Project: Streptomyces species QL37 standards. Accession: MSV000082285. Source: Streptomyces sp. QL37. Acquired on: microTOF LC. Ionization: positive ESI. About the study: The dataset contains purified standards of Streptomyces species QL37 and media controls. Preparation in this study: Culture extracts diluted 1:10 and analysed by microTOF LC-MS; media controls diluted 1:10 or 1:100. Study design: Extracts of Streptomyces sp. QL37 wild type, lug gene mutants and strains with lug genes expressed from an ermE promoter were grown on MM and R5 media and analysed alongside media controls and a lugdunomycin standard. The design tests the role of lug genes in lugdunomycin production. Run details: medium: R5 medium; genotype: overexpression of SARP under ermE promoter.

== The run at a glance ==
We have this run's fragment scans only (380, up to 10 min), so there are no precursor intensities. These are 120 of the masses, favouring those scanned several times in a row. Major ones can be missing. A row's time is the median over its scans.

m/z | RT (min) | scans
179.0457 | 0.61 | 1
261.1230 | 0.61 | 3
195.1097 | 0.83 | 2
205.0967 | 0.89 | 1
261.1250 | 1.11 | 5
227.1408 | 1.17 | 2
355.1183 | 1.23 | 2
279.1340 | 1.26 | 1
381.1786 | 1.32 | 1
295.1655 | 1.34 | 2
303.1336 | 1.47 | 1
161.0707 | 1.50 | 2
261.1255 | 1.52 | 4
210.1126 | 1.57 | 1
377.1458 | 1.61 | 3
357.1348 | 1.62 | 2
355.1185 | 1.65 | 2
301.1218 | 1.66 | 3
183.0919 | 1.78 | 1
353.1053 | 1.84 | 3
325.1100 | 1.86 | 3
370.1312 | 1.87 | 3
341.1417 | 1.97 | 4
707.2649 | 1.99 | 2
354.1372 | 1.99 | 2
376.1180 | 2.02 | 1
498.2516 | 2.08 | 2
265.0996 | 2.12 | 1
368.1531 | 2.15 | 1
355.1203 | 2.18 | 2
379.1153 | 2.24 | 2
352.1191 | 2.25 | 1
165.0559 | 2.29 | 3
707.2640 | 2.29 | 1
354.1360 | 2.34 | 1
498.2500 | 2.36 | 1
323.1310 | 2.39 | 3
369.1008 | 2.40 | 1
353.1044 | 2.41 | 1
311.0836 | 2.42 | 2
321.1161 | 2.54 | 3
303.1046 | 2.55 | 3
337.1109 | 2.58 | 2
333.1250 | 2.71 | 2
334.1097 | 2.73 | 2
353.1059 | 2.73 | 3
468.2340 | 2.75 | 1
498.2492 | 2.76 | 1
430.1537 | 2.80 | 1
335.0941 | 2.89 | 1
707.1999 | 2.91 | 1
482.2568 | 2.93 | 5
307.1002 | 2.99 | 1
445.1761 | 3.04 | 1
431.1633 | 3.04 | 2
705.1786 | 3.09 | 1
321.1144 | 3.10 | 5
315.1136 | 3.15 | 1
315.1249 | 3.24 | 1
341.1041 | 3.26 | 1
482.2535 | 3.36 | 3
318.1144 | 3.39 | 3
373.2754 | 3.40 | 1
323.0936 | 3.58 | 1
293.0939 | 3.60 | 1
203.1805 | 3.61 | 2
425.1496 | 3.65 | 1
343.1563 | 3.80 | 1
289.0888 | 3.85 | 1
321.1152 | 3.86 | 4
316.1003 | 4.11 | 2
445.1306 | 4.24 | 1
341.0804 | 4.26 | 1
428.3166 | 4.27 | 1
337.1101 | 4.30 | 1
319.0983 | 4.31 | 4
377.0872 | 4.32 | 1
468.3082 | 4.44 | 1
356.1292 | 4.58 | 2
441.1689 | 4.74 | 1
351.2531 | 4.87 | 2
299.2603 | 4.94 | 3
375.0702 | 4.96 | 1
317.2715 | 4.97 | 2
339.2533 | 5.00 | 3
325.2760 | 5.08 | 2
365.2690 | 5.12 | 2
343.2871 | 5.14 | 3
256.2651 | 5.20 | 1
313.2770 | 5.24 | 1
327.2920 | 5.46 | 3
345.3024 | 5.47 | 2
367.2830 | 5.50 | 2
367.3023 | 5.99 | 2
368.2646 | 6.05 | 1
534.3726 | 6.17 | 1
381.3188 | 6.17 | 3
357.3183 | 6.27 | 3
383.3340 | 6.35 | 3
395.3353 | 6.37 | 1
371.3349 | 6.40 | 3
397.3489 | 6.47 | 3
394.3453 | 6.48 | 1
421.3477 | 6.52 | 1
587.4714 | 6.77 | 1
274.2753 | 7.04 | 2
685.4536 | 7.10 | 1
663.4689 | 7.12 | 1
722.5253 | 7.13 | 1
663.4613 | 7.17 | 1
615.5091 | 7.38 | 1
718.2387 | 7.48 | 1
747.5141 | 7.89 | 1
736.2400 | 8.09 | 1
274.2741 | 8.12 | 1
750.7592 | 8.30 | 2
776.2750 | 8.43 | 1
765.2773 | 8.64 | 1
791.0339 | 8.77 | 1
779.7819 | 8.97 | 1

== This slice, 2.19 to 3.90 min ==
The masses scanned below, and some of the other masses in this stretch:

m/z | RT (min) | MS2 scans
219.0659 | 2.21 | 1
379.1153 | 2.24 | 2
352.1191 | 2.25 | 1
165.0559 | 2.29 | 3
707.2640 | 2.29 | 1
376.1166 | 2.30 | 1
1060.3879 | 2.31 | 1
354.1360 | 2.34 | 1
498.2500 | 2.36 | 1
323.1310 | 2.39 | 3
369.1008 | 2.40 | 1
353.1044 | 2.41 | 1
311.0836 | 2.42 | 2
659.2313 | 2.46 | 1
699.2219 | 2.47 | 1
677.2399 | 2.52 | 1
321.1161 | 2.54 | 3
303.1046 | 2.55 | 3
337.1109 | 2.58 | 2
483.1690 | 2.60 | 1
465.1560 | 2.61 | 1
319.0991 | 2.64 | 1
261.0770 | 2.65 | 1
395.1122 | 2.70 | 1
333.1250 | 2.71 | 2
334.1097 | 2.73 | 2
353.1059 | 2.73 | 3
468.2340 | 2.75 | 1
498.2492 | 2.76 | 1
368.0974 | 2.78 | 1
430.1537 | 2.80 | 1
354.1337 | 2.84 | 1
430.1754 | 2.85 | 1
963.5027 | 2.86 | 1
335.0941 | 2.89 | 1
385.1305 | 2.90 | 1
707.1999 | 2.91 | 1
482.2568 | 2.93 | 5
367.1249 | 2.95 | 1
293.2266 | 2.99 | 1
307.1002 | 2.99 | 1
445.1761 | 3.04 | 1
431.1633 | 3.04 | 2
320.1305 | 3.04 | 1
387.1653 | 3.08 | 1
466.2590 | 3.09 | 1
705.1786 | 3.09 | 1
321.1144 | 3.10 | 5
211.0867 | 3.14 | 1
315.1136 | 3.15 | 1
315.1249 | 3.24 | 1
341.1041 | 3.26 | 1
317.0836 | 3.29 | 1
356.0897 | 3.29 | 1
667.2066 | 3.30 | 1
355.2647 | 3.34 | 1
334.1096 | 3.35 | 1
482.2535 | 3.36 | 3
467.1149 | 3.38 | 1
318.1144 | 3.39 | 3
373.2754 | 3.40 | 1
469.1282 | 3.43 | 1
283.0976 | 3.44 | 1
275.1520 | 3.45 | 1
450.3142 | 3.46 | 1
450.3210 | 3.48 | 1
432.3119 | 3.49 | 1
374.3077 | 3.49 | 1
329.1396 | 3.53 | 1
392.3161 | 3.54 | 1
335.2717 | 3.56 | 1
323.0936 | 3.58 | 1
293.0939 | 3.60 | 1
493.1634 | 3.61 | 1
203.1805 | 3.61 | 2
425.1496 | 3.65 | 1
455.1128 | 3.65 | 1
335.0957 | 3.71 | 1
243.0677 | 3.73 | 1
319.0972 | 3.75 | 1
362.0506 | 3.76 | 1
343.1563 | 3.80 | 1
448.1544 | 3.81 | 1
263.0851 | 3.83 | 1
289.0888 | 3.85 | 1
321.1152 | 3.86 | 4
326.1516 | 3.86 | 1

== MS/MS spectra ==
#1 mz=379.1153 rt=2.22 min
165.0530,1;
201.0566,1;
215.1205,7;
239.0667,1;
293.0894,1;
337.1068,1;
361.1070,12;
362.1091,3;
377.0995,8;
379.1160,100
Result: Tentative composition C20H20NaO6+. This ion alone may not settle the call.

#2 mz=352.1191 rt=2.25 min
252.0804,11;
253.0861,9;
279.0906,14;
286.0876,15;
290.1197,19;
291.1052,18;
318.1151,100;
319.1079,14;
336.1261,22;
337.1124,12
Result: Assigned product ions: 290.1197 C19H16NO2+, 286.0876 C19H12NO2+. Tentative composition C20H18NO5+.

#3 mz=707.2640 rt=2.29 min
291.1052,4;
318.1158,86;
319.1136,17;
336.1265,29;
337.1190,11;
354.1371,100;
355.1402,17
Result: Tentative composition C40H39N2O10+. Confidence 0.70.

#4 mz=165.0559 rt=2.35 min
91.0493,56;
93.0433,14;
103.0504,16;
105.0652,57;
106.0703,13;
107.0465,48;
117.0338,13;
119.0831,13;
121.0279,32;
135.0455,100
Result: Tentative composition C9H9O3+. Some main peaks are unassigned, so the spectrum may be mixed.

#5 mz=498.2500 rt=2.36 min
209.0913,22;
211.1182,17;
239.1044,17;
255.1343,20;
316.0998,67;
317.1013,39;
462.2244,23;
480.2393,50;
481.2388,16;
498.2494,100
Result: Losses from the precursor: H2O to 480.2393, 2 H2O to 462.2244.

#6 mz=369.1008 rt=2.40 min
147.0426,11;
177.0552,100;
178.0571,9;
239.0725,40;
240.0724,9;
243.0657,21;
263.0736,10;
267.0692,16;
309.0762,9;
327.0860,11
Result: Peaks explained: 243.0657 C14H11O4+, 239.0725 C15H11O3+, 177.0552 C10H9O3+. Tentatively Cc1cc(O)cc(O)c1C(=O)c1c(O)cccc1Cc1cc(O)cc(=O)o1 (C20H16O7, [M+H]+). Confidence 0.63.
Possible structures for C20H16O7 [M+H]+ (probability):
- Cc1cc(O)cc(O)c1C(=O)c1c(O)cccc1Cc1cc(O)cc(=O)o1, p=0.63
- CC(=O)c1c(O)cc(O)cc1-c1c(O)cccc1Cc1cc(O)cc(=O)o1, p=0.07
- something else, p=0.30

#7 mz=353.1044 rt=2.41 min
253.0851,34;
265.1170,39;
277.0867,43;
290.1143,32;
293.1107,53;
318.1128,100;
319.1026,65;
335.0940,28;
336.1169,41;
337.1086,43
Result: Reads as metal adduct ion. Confidence 0.62.

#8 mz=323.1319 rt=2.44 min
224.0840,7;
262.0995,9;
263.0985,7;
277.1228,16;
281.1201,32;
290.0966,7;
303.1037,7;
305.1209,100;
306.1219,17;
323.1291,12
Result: Peaks explained: 281.1201 C18H17O3+, 277.1228 C19H17O2+. Tentative composition C20H19O4+.

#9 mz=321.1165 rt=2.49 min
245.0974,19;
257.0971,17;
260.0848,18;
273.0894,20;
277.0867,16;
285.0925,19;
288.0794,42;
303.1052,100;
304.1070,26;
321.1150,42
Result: Fragment formulas: 285.0925 C20H13O2+, 273.0894 C19H13O2+, 245.0974 C18H13O+. Tentative composition C20H17O4+. Confidence 0.54.

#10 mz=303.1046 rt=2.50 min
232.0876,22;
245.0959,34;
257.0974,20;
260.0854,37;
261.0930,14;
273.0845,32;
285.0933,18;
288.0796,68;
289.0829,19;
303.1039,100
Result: Peaks explained: 285.0933 C20H13O2+, 257.0974 C19H13O+, 245.0959 C18H13O+. Tentative composition C20H15O3+. Confidence 0.70.

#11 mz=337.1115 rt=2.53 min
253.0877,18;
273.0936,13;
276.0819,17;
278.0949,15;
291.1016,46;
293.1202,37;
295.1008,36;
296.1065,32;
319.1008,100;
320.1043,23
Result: Assigned ions: 293.1202 C19H17O3+, 291.1016 C19H15O3+, 273.0936 C19H13O2+, 253.0877 C16H13O3+. Tentative composition C20H17O5+.

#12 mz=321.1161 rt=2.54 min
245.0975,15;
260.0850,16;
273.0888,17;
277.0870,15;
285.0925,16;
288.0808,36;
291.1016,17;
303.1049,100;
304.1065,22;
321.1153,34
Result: Fragments: 303.1049 C20H15O3+, 291.1016 C19H15O3+, 285.0925 C20H13O2+, 277.0870 C18H13O3+, 273.0888 C19H13O2+, 245.0975 C18H13O+. Tentative composition C20H17O4+. Confidence 0.54.

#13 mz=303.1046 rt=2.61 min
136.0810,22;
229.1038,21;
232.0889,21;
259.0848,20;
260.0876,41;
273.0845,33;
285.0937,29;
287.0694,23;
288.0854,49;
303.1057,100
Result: Losses from the precursor: H2O to 285.0937, C2H2O3 to 229.1038.

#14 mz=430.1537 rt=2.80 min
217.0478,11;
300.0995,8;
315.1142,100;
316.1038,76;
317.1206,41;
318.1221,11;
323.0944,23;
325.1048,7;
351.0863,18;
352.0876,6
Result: Candidate ion formulas, none certain: C19H28NO8S+, score 0.24.

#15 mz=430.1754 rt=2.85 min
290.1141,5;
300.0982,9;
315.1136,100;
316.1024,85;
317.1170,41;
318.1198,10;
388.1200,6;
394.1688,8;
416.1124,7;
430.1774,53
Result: No annotation.

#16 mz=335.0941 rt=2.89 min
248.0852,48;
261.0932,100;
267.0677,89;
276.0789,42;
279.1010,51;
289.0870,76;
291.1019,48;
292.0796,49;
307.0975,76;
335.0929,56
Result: Assigned ions: 307.0975 C19H15O4+, 267.0677 C16H11O4+, 261.0932 C18H13O2+. Composition C20H15O5+; not identified further. Confidence 1.00.

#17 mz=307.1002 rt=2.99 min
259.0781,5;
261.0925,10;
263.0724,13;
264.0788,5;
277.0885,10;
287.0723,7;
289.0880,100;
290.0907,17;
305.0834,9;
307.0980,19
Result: Peaks explained: 289.0880 C19H13O3+, 277.0885 C18H13O3+, 263.0724 C17H11O3+. C19H15O4+; most likely C19H14O4 as [M+H]+. No structure assigned. Confidence 0.77.

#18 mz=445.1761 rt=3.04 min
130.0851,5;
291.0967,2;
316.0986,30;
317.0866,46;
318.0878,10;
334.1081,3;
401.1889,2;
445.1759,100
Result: Candidate ion formulas, none certain: C26H25N2O5+, score 0.18; C21H25N4O7+, score 0.10.

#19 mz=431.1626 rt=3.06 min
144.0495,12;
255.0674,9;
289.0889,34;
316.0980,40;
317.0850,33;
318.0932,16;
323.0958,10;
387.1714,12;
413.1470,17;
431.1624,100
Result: Losses from the precursor: H2O to 413.1470, CO2 to 387.1714.

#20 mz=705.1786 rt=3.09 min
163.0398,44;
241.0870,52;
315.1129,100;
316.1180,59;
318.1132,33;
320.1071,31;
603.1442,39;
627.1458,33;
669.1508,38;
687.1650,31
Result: Candidate ion formulas, none certain: C29H34N2NaO17+, score 0.39. Losses from the precursor: H2O to 687.1650, 2 H2O to 669.1508.

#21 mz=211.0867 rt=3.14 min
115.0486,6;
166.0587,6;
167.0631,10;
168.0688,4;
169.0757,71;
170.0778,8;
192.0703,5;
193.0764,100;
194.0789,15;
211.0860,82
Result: The precursor loses H2O (water) to 193.0764. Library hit: 1-acetyl beta carboline; C13H10N2O; [M+H]+; CC(=O)c1nccc2c1[nH]c1ccccc12. Compound class: Harmala alkaloids.

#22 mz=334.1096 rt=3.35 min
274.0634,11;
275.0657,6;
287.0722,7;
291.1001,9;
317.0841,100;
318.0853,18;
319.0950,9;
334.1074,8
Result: Candidate ion formulas, none certain: C20H16NO4+, score 0.80. If C20H16NO4+: fragments: 317.0841 C20H13O4+, 291.1001 C19H15O3+, 287.0722 C19H11O3+.

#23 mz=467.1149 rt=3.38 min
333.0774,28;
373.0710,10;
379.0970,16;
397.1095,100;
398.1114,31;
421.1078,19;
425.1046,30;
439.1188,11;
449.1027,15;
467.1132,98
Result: Peaks explained: 425.1046 C26H17O6+, 421.1078 C27H17O5+, 397.1095 C25H17O5+, 333.0774 C20H13O5+. Tentative composition C28H19O7+. Confidence 0.78.

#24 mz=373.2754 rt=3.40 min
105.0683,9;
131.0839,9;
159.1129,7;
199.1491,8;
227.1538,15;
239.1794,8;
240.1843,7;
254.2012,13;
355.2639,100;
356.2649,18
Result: Assigned product ions: 355.2639 C24H35O2+, 105.0683 C8H9+. Composition C24H37O3+; not identified further. Confidence 0.97. Class: Steroids and steroid derivatives.

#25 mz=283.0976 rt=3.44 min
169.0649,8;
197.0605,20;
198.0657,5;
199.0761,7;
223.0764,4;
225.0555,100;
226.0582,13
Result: Assigned ions: 225.0555 C14H9O3+, 197.0605 C13H9O2+, 169.0649 C12H9O+. C17H15O4+; most likely C17H14O4 as [M+H]+. No structure assigned. Confidence 0.92.

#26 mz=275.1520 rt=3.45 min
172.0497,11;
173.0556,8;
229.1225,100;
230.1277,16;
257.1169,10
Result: Candidate ion formulas, none certain: C14H19N4O2+, score 0.80. The first would be C14H18N4O2 as [M+H]+.

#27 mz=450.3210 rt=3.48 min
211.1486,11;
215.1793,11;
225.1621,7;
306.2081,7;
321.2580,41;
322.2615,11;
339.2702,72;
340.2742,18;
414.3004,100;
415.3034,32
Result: Tentative composition C26H44NO5+. This ion alone may not settle the call. Confidence 0.83.

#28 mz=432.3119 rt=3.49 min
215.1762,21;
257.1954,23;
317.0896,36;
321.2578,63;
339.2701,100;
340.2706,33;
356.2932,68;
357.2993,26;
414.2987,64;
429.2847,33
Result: Assigned product ions: 414.2987 C26H40NO3+, 356.2932 C24H38NO+, 339.2701 C24H35O+. Composition C26H42NO4+; not identified further. Confidence 0.98.

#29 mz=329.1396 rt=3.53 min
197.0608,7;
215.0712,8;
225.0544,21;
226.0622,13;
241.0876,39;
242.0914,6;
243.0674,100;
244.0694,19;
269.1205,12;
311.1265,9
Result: Assigned ions: 243.0674 C14H11O4+, 241.0876 C15H13O3+. Tentative: Metamycin A (C19H20O5, [M+H]+), CC(=O)C1c2cc3cccc(O)c3c(O)c2C(=O)CC1(O)C(C)C, or a close isomer. (Naphthalenes)

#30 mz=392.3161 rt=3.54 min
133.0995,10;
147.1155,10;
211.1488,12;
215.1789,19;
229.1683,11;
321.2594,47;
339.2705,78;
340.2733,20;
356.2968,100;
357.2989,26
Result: Peaks explained: 356.2968 C24H38NO+, 339.2705 C24H35O+, 321.2594 C24H33+, 215.1789 C16H23+, 211.1488 C16H19+, 133.0995 C10H13+. Tentative composition C24H42NO3+. Confidence 0.70.

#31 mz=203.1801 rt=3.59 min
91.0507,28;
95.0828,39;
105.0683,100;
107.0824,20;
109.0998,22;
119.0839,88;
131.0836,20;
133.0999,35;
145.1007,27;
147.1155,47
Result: Fragment formulas: 147.1155 C11H15+, 145.1007 C11H13+, 133.0999 C10H13+, 119.0839 C9H11+, 109.0998 C8H13+, 105.0683 C8H9+. Composition C15H23+; not identified further. Confidence 1.00.

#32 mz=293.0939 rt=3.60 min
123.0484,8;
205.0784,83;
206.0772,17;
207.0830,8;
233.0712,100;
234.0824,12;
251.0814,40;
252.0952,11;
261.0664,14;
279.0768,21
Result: Losses from the precursor: CH4O to 261.0664, C2H2O to 251.0814, C2H4O2 to 233.0712.

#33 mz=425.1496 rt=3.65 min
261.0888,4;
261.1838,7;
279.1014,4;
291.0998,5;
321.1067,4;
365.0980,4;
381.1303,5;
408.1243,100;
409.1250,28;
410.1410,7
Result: Candidate ion formulas, none certain: C21H26KN2O5+, score 0.44; C22H25N4OS2+, score 0.32; C24H22N2NaO4+, score 0.08.

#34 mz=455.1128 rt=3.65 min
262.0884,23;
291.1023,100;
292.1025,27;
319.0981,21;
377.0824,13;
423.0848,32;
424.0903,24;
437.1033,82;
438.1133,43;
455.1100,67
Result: Candidate ion formulas, none certain: C19H23N2O9S+, score 0.36. Losses from the precursor: H2O to 437.1033, CH4O to 423.0848.

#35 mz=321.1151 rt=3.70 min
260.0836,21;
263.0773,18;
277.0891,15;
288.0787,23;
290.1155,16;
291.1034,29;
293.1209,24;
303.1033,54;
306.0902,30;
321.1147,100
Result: Tentative composition C20H17O4+. This scan alone may not settle the call. Confidence 0.74.

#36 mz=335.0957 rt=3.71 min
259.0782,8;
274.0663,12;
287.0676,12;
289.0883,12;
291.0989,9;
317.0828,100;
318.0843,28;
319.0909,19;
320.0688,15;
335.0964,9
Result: Probably not a sample metabolite as such: iron adduct ion, FeC16H23O4+. Confidence 0.63.

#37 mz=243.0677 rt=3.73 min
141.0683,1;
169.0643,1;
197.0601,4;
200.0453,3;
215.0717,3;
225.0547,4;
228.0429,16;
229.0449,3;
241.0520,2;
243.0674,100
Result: Fragment formulas: 225.0547 C14H9O3+, 215.0717 C13H11O3+, 197.0601 C13H9O2+. C14H11O4+; most likely C14H10O4 as [M+H]+. No structure assigned. Confidence 0.96.

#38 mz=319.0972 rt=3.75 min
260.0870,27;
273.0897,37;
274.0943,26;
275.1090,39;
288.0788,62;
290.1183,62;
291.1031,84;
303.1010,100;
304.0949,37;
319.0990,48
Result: Assigned ions: 291.1031 C19H15O3+, 275.1090 C19H15O2+, 273.0897 C19H13O2+. Tentative composition C20H15O4+.

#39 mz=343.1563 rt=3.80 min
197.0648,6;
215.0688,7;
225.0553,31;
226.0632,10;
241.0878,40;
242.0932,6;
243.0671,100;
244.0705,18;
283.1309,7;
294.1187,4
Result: Assigned product ions: 283.1309 C18H19O3+, 243.0671 C14H11O4+, 241.0878 C15H13O3+, 225.0553 C14H9O3+, 215.0688 C13H11O3+. C20H23O5+; most likely C20H22O5 as [M+H]+. No structure assigned. Confidence 0.82.

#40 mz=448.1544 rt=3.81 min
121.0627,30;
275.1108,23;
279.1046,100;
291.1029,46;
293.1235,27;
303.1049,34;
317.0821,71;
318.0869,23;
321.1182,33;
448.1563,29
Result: Candidate ion formulas, none certain: C21H26N3O6S+, score 0.34.

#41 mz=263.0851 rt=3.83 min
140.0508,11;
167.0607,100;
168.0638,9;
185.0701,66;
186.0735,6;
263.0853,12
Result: Tentatively furan-2-yl(9H-pyrido[3,4-b]indol-1-yl)methanone, O=C(c1ccco1)c1nccc2c1[nH]c1ccccc12 (C16H10N2O2, [M+H]+). Confidence 0.66.
Possible structures for C16H10N2O2 [M+H]+ (probability):
- furan-2-yl(9H-pyrido[3,4-b]indol-1-yl)methanone, O=C(c1ccco1)c1nccc2c1[nH]c1ccccc12, p=0.66
- furan-2-yl(pyrrolo[1,2-a]quinoxalin-4-yl)methanone, O=C(c1ccco1)c1nc2ccccc2n2cccc12, p=0.03
- something else, p=0.31

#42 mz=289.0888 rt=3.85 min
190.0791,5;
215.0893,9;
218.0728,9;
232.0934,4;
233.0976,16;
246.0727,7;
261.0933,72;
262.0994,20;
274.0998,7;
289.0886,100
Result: Candidate ion formulas, none certain: C16H17O3S+, score 0.16. Losses from the precursor: CO to 261.0933, C2H2O3 to 215.0893.

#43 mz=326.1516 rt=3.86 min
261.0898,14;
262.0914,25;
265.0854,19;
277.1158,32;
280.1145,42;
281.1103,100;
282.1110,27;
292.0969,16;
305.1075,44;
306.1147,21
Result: Composition C18H20N3O3+; not identified further. This scan alone may not settle the call. Some main peaks are unassigned, so the spectrum may be mixed.

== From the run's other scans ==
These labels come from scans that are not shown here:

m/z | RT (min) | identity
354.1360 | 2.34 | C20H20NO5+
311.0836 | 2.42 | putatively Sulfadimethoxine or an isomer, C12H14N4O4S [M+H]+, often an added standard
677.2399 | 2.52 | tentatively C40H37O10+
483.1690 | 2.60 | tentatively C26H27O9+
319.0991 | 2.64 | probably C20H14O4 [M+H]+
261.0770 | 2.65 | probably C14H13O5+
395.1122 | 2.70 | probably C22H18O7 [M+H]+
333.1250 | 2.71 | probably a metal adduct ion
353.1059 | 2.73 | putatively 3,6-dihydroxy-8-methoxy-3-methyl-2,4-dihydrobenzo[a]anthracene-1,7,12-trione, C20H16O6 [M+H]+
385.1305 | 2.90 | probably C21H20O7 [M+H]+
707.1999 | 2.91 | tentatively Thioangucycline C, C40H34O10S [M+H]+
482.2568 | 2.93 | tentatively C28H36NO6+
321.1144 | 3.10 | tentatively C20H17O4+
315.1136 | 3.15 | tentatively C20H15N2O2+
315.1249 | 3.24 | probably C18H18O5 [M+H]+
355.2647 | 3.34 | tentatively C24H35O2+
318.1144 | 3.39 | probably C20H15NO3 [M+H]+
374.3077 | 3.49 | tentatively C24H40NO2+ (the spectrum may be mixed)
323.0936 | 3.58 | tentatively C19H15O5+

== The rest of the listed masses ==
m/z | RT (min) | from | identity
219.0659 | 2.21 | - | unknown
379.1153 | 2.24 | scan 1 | tentatively C20H20NaO6+
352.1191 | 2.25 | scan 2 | tentatively C20H18NO5+
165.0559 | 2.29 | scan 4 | tentatively C9H9O3+ (the spectrum may be mixed)
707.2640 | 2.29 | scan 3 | tentatively C40H39N2O10+
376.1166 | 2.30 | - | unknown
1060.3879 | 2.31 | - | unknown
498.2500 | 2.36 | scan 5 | unknown
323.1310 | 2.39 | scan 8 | tentatively C20H19O4+
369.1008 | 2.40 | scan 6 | tentatively Cc1cc(O)cc(O)c1C(=O)c1c(O)cccc1Cc1cc(O)cc(=O)o1, C20H16O7 [M+H]+
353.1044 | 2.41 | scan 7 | probably a metal adduct ion
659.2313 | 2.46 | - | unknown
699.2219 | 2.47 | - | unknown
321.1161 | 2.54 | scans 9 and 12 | tentatively C20H17O4+
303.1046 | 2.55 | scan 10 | tentatively C20H15O3+
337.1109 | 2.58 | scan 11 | tentatively C20H17O5+
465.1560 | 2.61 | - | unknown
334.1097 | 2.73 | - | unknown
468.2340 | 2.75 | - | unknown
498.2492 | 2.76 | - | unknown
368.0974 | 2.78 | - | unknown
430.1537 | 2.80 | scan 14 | unknown
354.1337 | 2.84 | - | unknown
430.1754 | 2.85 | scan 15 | unknown
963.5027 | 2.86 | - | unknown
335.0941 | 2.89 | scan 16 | C20H15O5+
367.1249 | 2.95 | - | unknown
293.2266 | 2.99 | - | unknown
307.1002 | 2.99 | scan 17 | probably C19H14O4 [M+H]+
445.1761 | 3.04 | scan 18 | unknown
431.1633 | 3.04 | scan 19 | unknown
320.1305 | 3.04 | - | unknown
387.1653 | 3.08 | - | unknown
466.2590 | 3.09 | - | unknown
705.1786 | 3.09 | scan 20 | unknown
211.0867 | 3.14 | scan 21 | putatively 1-acetyl beta carboline, C13H10N2O [M+H]+
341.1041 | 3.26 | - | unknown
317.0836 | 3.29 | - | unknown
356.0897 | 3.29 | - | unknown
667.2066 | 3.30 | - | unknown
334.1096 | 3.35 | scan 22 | unknown
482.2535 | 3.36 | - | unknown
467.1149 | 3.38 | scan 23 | tentatively C28H19O7+
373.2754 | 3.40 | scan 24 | C24H37O3+
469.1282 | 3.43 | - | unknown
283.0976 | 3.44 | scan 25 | probably C17H14O4 [M+H]+
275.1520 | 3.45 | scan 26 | unknown
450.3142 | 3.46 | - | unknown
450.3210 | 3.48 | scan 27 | tentatively C26H44NO5+
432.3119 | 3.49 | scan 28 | C26H42NO4+
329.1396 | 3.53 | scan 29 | tentatively Metamycin A or an isomer, C19H20O5 [M+H]+
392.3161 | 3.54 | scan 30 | tentatively C24H42NO3+
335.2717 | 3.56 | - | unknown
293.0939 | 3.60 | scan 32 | unknown
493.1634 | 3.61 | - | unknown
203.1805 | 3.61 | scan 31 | C15H23+
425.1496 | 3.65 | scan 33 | unknown
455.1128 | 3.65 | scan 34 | unknown
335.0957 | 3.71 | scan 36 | probably an iron adduct ion
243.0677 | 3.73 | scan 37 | probably C14H10O4 [M+H]+
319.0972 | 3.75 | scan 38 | tentatively C20H15O4+
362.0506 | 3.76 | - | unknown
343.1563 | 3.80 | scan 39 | probably C20H22O5 [M+H]+
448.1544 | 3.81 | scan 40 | unknown
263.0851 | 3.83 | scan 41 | tentatively furan-2-yl(9H-pyrido[3,4-b]indol-1-yl)methanone, C16H10N2O2 [M+H]+
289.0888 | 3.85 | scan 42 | unknown
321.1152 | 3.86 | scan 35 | tentatively C20H17O4+
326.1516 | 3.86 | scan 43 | probably C18H20N3O3+ (the spectrum may be mixed)